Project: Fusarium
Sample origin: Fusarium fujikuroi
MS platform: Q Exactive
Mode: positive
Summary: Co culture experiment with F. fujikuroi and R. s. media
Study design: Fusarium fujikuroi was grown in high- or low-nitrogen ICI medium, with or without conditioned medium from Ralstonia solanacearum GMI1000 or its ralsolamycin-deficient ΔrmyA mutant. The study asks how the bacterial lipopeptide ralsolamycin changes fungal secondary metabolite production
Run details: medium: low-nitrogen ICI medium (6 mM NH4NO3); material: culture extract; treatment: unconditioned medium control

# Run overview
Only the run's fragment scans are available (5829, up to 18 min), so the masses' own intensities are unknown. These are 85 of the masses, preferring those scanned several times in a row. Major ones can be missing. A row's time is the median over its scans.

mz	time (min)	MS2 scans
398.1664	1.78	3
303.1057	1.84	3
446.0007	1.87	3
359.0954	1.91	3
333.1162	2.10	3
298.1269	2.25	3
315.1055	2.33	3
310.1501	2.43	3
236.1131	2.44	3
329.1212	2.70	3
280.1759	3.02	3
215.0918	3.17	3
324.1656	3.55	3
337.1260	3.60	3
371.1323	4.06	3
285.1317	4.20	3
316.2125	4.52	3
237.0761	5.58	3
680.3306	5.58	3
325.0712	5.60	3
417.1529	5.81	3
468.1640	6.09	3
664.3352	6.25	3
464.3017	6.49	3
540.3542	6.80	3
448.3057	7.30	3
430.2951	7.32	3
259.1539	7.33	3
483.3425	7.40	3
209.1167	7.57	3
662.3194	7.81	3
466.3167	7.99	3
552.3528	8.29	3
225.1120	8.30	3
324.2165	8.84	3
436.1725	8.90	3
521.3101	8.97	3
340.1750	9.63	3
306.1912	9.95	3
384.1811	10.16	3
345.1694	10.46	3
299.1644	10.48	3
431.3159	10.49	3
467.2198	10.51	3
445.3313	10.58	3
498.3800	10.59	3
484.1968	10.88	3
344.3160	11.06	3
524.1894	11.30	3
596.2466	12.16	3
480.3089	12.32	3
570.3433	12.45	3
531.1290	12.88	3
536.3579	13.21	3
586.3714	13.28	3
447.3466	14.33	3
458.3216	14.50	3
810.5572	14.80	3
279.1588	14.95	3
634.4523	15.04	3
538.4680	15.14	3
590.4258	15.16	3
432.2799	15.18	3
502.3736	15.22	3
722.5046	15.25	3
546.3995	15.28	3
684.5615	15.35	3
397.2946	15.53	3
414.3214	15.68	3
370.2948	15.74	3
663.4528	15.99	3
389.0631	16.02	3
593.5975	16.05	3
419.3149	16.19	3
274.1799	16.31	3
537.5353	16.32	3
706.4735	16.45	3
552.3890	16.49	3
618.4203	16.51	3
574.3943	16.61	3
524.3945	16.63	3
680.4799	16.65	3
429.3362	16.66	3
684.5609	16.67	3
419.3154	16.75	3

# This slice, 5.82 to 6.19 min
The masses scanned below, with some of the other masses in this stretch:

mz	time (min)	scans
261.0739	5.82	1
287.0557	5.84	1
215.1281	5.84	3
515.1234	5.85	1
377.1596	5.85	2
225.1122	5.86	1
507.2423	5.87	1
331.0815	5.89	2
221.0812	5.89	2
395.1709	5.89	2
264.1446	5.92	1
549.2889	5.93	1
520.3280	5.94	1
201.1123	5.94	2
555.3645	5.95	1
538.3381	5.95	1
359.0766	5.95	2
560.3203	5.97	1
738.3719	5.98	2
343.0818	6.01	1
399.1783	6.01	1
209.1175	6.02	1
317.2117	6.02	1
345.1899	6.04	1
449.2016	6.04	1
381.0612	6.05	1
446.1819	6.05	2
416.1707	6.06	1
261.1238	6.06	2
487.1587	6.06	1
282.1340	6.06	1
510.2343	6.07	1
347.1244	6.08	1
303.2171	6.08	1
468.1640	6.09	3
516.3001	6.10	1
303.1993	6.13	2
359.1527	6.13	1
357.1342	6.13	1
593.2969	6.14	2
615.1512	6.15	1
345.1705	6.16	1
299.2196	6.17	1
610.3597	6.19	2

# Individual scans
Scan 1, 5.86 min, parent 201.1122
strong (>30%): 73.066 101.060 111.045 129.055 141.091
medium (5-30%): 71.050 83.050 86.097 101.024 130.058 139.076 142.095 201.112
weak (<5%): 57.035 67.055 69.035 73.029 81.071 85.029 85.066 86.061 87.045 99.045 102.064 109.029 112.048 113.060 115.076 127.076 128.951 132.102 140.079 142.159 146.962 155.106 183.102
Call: Composition C10H17O4+; not identified further.
Assigned peaks:
- 57.035 = C3H5O+
- 71.050 = C4H7O+
- 73.066 = C4H9O+
- 83.050 = C5H7O+
- 87.045 = C4H7O2+
- 101.024 = C4H5O3+
- 101.060 = C5H9O2+
- 111.045 = C6H7O2+ (loss of C4H10O2)
- 129.055 = C6H9O3+ (loss of C4H8O)
- 139.076 = C8H11O2+ (loss of C2H6O2)
- 141.091 = C8H13O2+ (loss of C2H4O2)
- 183.102 = C10H15O3+ (loss of H2O)
- 201.112 = C10H17O4+ (precursor)

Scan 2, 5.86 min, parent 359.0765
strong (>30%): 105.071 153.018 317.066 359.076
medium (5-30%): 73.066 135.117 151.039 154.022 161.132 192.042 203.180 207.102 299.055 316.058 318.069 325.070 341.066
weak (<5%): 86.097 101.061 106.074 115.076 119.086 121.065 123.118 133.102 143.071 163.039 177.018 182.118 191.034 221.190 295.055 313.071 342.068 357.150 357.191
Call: Best ion formula, uncertain: C18H15O8+.
Assigned peaks:
- 105.071 = C8H9+
- 121.065 = C8H9O+
- 151.039 = C8H7O3+
- 153.018 = C7H5O4+
- 177.018 = C9H5O4+
- 191.034 = C10H7O4+
- 299.055 = C16H11O6+ (loss of C2H4O2)
- 313.071 = C17H13O6+ (loss of CH2O2)
- 316.058 = C16H12O7+•
- 317.066 = C16H13O7+ (loss of C2H2O)
- 341.066 = C18H13O7+ (loss of H2O)
- 359.076 = C18H15O8+ (precursor)

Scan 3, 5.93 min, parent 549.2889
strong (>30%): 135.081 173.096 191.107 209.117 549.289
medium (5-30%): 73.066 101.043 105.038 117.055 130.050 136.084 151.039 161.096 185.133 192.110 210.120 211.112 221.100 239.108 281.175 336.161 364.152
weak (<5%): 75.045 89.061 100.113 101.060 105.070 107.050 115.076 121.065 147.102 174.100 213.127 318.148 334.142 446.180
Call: Fragments with one fitting formula: 135.081 C9H11O+, 130.050 C5H8NO3+, 117.055 C5H9O3+.

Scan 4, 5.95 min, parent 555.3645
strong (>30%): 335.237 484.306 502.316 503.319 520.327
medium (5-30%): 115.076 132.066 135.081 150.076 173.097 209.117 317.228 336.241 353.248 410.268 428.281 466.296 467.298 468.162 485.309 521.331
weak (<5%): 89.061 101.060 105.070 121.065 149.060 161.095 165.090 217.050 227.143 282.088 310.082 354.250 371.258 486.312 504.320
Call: Likely formula C29H47NO8 ([M+NH4]+, ion C29H51N2O8+). Likely class: Steroids and steroid derivatives.
Assigned peaks:
- 101.060 = C5H9O2+
- 115.076 = C6H11O2+
- 121.065 = C8H9O+
- 132.066 = C5H10NO3+
- 135.081 = C9H11O+
- 150.076 = C5H12NO4+
- 173.097 = C12H13O+
- 209.117 = C12H17O3+
- 227.143 = C16H19O+
- 428.281 = C26H38NO4+
- 466.296 = C29H40NO4+
- 484.306 = C29H42NO5+
- 502.316 = C29H44NO6+ (loss of 2 H2O + NH3)
- 520.327 = C29H46NO7+ (loss of H2O + NH3)
Candidates for C29H47NO8 [M+NH4]+, with the chance of each:
- 16% CC(CCC(=O)NCC(=O)OCC(O)CO)C1CCC2C3C(=O)CC4CC(O)CCC4(C)C3CC(O)C12C (in silico)
- 84% other

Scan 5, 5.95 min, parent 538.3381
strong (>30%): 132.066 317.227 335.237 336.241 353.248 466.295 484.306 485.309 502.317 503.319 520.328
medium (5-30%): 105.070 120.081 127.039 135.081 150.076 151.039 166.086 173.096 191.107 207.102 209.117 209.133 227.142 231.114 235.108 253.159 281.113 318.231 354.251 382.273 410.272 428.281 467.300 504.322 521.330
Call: Comes out with scan 4, and together they fit one molecule, C29H47NO8, as [M+NH4]+ there and [M+H]+ here. The ion is then C29H48NO8+.
Assigned peaks:
- 105.070 = C8H9+
- 120.081 = C8H10N+
- 127.039 = C6H7O3+
- 132.066 = C5H10NO3+
- 135.081 = C9H11O+
- 150.076 = C5H12NO4+
- 151.039 = C8H7O3+
- 166.086 = C9H12NO2+
- 173.096 = C12H13O+
- 191.107 = C12H15O2+
- 207.102 = C12H15O3+
- 209.133 = C16H17+
- 253.159 = C18H21O+
- 410.272 = C26H36NO3+
- 428.281 = C26H38NO4+
- 466.295 = C29H40NO4+
- 484.306 = C29H42NO5+ (loss of 3 H2O)
- 502.317 = C29H44NO6+ (loss of 2 H2O)
- 520.328 = C29H46NO7+ (loss of H2O)

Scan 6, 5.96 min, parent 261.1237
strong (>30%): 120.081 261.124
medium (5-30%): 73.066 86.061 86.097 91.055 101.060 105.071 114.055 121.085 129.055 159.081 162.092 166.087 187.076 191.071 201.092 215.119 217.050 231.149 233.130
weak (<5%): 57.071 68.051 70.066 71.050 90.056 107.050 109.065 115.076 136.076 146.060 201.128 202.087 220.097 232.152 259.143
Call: Likely formula C14H16N2O3 ([M+H]+, ion C14H17N2O3+).
Assigned peaks:
- 57.071 = C4H9+
- 73.066 = C4H9O+
- 86.061 = C4H8NO+
- 86.097 = C5H12N+
- 91.055 = C7H7+
- 101.060 = C5H9O2+
- 105.071 = C8H9+
- 109.065 = C7H9O+
- 114.055 = C5H8NO2+
- 120.081 = C8H10N+
- 129.055 = C6H9O3+
- 159.081 = C11H11O+
- 162.092 = C10H12NO+ (loss of C4H5NO2)
- 166.087 = C9H12NO2+ (loss of C5H5NO)
- 187.076 = C12H11O2+ (loss of C2H6N2O)
- 191.071 = C11H11O3+ (loss of C3H6N2)
- 201.092 = C13H13O2+ (loss of CH4N2O)
- 202.087 = C12H12NO2+ (loss of C2H5NO)
- 215.119 = C13H15N2O+ (loss of CH2O2)
- 220.097 = C12H14NO3+ (loss of C2H3N)
- 233.130 = C13H17N2O2+ (loss of CO)
- 261.124 = C14H17N2O3+ (precursor)
Candidates for C14H16N2O3 [M+H]+, with the chance of each:
- 43% cyclo(-L-Phe-D-6-Hyp), O=C1C(Cc2ccccc2)N=C(O)C2(O)CCCN12
- 30% cyclo(Phe-4-Hyp), O=C1C(Cc2ccccc2)N=C(O)C2CC(O)CN12
- 6% 3S-hydroxylcyclo(S-Pro-S-Phe), O=C1NC(Cc2ccccc2)C(=O)N2C(O)CCC12
- 21% other

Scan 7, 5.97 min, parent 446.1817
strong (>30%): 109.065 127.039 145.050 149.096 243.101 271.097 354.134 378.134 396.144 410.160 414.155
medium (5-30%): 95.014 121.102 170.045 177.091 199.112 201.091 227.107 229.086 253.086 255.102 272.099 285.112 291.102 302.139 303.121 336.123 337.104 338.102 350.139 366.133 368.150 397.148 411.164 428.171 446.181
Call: Best ion formula, uncertain: C23H28NO8+.
Assigned peaks:
- 95.014 = C5H3O2+
- 109.065 = C7H9O+
- 121.102 = C9H13+
- 127.039 = C6H7O3+
- 145.050 = C6H9O4+
- 149.096 = C10H13O+
- 170.045 = C7H8NO4+
- 177.091 = C11H13O2+
- 199.112 = C14H15O+
- 201.091 = C13H13O2+
- 227.107 = C15H15O2+
- 229.086 = C14H13O3+
- 243.101 = C15H15O3+
- 253.086 = C16H13O3+
- 255.102 = C16H15O3+
- 271.097 = C16H15O4+
- 285.112 = C17H17O4+
- 302.139 = C17H20NO4+
- 336.123 = C20H18NO4+
- 338.102 = C16H18O8+•
- 350.139 = C21H20NO4+
- 354.134 = C20H20NO5+ (loss of C3H8O3)
- 366.133 = C21H20NO5+
- 368.150 = C21H22NO5+ (loss of C2H6O3)
- 378.134 = C22H20NO5+
- 396.144 = C22H22NO6+
- 410.160 = C23H24NO6+ (loss of 2 H2O)
- 414.155 = C22H24NO7+ (loss of CH4O)
- 428.171 = C23H26NO7+ (loss of H2O)
- 446.181 = C23H28NO8+ (precursor)

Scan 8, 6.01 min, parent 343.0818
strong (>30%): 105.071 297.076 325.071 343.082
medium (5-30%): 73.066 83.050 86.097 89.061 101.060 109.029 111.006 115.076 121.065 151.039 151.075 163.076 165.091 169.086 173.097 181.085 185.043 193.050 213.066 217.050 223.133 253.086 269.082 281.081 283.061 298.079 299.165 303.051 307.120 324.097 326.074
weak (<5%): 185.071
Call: Best formula C18H14O7 as [M+H]+; not identified further.
Assigned peaks:
- 83.050 = C5H7O+
- 105.071 = C8H9+
- 109.029 = C6H5O2+
- 121.065 = C8H9O+
- 151.039 = C8H7O3+
- 163.076 = C10H11O2+
- 193.050 = C10H9O4+
- 217.050 = C12H9O4+
- 253.086 = C16H13O3+ (loss of C2H2O4)
- 269.082 = C16H13O4+ (loss of C2H2O3)
- 281.081 = C17H13O4+ (loss of CH2O3)
- 283.061 = C16H11O5+ (loss of C2H4O2)
- 297.076 = C17H13O5+ (loss of CH2O2)
- 303.051 = C15H11O7+ (loss of C3H4)
- 325.071 = C18H13O6+ (loss of H2O)
- 343.082 = C18H15O7+ (precursor)

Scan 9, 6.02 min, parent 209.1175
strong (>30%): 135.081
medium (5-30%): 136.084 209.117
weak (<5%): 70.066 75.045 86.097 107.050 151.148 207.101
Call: Composition C12H17O3+; not identified further.
Assigned peaks:
- 107.050 = C7H7O+
- 135.081 = C9H11O+ (loss of C3H6O2)
- 209.117 = C12H17O3+ (precursor)

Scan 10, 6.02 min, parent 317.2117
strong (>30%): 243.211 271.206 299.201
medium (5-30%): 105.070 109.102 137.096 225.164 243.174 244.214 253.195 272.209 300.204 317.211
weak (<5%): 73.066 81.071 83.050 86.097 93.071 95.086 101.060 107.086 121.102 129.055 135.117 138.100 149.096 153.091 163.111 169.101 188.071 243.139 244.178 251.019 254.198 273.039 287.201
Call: Composition C20H29O3+; not identified further.
Assigned peaks:
- 101.060 = C5H9O2+
- 105.070 = C8H9+
- 109.102 = C8H13+
- 121.102 = C9H13+
- 137.096 = C9H13O+
- 225.164 = C17H21+ (loss of C3H8O3)
- 243.174 = C17H23O+ (loss of C3H6O2)
- 243.211 = C18H27+ (loss of C2H2O3)
- 253.195 = C19H25+ (loss of CH2O2 + H2O)
- 271.206 = C19H27O+ (loss of CH2O2)
- 299.201 = C20H27O2+ (loss of H2O)
- 317.211 = C20H29O3+ (precursor)

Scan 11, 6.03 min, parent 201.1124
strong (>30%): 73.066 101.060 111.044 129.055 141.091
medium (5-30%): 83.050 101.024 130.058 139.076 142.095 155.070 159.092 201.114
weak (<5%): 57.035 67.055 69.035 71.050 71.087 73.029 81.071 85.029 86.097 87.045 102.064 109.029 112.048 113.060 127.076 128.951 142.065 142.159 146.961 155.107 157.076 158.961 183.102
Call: Composition C10H17O4+; not identified further.
Assigned peaks:
- 71.050 = C4H7O+
- 73.066 = C4H9O+
- 83.050 = C5H7O+
- 101.024 = C4H5O3+
- 101.060 = C5H9O2+
- 111.044 = C6H7O2+ (loss of C4H10O2)
- 129.055 = C6H9O3+ (loss of C4H8O)
- 139.076 = C8H11O2+ (loss of C2H6O2)
- 141.091 = C8H13O2+ (loss of C2H4O2)
- 155.070 = C8H11O3+ (loss of C2H6O)
- 183.102 = C10H15O3+ (loss of H2O)
- 201.114 = C10H17O4+ (precursor)

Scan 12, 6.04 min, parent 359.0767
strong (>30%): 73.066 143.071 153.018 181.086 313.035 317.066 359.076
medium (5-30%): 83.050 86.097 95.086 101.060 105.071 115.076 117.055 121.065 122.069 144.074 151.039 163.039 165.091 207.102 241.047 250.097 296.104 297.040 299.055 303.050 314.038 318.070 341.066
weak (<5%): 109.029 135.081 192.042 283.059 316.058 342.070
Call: Precursor ion composition C18H15O8+; no structure assigned.
Assigned peaks:
- 83.050 = C5H7O+
- 105.071 = C8H9+
- 109.029 = C6H5O2+
- 121.065 = C8H9O+
- 151.039 = C8H7O3+
- 153.018 = C7H5O4+
- 163.039 = C9H7O3+
- 297.040 = C16H9O6+ (loss of C2H6O2)
- 299.055 = C16H11O6+ (loss of C2H4O2)
- 303.050 = C15H11O7+ (loss of C3H4O)
- 313.035 = C16H9O7+ (loss of C2H6O)
- 317.066 = C16H13O7+ (loss of C2H2O)
- 341.066 = C18H13O7+ (loss of H2O)
- 359.076 = C18H15O8+ (precursor)

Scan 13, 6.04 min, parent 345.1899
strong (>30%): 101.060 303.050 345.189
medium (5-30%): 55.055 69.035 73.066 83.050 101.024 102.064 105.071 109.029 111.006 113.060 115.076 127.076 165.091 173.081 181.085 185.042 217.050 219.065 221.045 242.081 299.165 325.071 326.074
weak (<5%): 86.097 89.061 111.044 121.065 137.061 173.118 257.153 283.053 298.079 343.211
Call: Fragments with one fitting formula: 127.076 C7H11O2+, 115.076 C6H11O2+, 113.060 C6H9O2+, 109.029 C6H5O2+, 105.071 C8H9+, 101.060 C5H9O2+, 101.024 C4H5O3+, 83.050 C5H7O+, 73.066 C4H9O+.

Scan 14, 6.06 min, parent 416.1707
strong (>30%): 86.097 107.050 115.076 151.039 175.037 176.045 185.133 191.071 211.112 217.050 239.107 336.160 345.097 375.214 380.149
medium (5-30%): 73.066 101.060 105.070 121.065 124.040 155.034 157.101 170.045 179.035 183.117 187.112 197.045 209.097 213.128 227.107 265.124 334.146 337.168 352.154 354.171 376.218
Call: Probably not a sample metabolite as such: calcium adduct ion, CaC17H29N4O4Na+.

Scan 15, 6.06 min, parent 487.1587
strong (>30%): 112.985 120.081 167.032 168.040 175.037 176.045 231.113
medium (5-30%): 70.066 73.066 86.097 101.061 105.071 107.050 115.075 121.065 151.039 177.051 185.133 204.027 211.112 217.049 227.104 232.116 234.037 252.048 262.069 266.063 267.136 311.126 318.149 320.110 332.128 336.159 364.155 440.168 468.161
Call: Fragments with one fitting formula: 121.065 C8H9O+, 120.081 C8H10N+, 107.050 C7H7O+, 105.071 C8H9+, 101.061 C5H9O2+, 86.097 C5H12N+, 73.066 C4H9O+.

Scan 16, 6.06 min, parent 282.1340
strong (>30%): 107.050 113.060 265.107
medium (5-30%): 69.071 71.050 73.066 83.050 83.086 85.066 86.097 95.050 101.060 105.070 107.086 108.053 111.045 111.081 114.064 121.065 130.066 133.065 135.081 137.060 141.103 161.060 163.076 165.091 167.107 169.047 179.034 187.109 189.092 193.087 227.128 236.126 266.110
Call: Best ion formula, uncertain: C14H20NO5+.
Assigned peaks:
- 69.071 = C5H9+
- 71.050 = C4H7O+
- 73.066 = C4H9O+
- 83.050 = C5H7O+
- 83.086 = C6H11+
- 85.066 = C5H9O+
- 95.050 = C6H7O+
- 101.060 = C5H9O2+
- 105.070 = C8H9+
- 107.050 = C7H7O+
- 107.086 = C8H11+
- 111.045 = C6H7O2+
- 111.081 = C7H11O+
- 113.060 = C6H9O2+
- 121.065 = C8H9O+
- 133.065 = C9H9O+
- 135.081 = C9H11O+
- 137.060 = C8H9O2+
- 161.060 = C10H9O2+
- 163.076 = C10H11O2+
- 165.091 = C10H13O2+
- 167.107 = C10H15O2+
- 179.034 = C9H7O4+
- 189.092 = C12H13O2+ (loss of C2H7NO3)
- 193.087 = C11H13O3+ (loss of C3H7NO2)
- 227.128 = C12H19O4+ (loss of C2HNO)
- 265.107 = C14H17O5+ (loss of NH3)

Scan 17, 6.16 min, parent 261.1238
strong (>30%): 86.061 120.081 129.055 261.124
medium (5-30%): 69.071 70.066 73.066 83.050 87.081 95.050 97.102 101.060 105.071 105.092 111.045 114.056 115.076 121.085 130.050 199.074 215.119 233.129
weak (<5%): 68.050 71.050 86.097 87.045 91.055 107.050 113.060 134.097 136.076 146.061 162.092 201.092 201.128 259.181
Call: Likely formula C14H16N2O3 ([M+H]+, ion C14H17N2O3+). Likely class: Carboxylic acids and derivatives.
Assigned peaks:
- 69.071 = C5H9+
- 70.066 = C4H8N+
- 71.050 = C4H7O+
- 73.066 = C4H9O+
- 83.050 = C5H7O+
- 86.061 = C4H8NO+
- 86.097 = C5H12N+
- 87.081 = C5H11O+
- 91.055 = C7H7+
- 95.050 = C6H7O+
- 97.102 = C7H13+
- 101.060 = C5H9O2+
- 105.071 = C8H9+
- 107.050 = C7H7O+
- 111.045 = C6H7O2+
- 113.060 = C6H9O2+
- 114.056 = C5H8NO2+
- 115.076 = C6H11O2+
- 120.081 = C8H10N+
- 129.055 = C6H9O3+
- 130.050 = C5H8NO3+
- 134.097 = C9H12N+
- 136.076 = C8H10NO+
- 146.061 = C9H8NO+
- 162.092 = C10H12NO+ (loss of C4H5NO2)
- 215.119 = C13H15N2O+ (loss of CH2O2)
- 233.129 = C13H17N2O2+ (loss of CO)
- 261.124 = C14H17N2O3+ (precursor)
Candidates for C14H16N2O3 [M+H]+, with the chance of each:
- 11% cyclo(Phe-4-Hyp), O=C1C(Cc2ccccc2)N=C(O)C2CC(O)CN12
- 6% cyclo(-L-Phe-D-6-Hyp), O=C1C(Cc2ccccc2)N=C(O)C2(O)CCCN12
- 83% other

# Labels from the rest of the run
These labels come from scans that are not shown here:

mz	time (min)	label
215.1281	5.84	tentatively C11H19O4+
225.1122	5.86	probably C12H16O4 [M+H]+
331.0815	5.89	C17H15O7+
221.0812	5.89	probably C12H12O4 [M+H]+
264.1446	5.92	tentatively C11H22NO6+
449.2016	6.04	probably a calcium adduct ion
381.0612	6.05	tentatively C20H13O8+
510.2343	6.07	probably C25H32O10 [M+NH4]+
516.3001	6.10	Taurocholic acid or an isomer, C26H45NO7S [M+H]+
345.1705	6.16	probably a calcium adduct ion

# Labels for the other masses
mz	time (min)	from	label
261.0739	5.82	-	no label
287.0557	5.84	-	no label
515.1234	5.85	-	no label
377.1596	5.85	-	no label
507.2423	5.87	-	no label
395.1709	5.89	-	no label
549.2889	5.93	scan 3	no label
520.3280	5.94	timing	probably [M+H-H2O]+ of the molecule that gives 538.3381 (C29H47NO8)
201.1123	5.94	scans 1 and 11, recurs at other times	C10H17O4+ (perhaps background, or a peak's tail)
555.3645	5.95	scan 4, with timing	probably [M+NH4]+ of the molecule that gives 538.3381 (C29H47NO8)
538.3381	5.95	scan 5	probably C29H47NO8 [M+H]+
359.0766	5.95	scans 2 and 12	tentatively C18H15O8+
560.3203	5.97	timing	probably [M+Na]+ of the molecule that gives 538.3381 (C29H47NO8)
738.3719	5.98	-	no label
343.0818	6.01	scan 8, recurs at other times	probably C18H14O7 [M+H]+ (perhaps background, or a peak's tail)
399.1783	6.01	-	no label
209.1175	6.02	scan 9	C12H17O3+
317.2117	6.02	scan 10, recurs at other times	C20H29O3+ (perhaps background, or a peak's tail)
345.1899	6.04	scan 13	no label
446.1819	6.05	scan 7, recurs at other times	tentatively C23H28NO8+ (perhaps background, or a peak's tail)
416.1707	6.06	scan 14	probably a calcium adduct ion
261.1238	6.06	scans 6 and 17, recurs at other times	probably C14H16N2O3 [M+H]+ (perhaps background, or a peak's tail)
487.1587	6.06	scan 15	no label
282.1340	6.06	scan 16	tentatively C14H20NO5+
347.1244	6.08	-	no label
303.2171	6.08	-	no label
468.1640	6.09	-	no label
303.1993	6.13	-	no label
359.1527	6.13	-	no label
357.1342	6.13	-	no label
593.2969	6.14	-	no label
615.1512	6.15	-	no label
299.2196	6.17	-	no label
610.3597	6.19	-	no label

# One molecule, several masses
- At 5.95 min, 4 masses probably come from one molecule, C29H47NO8: 538.3381 [M+H]+, 560.3203 [M+Na]+, 555.3645 [M+NH4]+ and 520.3280 [M+H-H2O]+.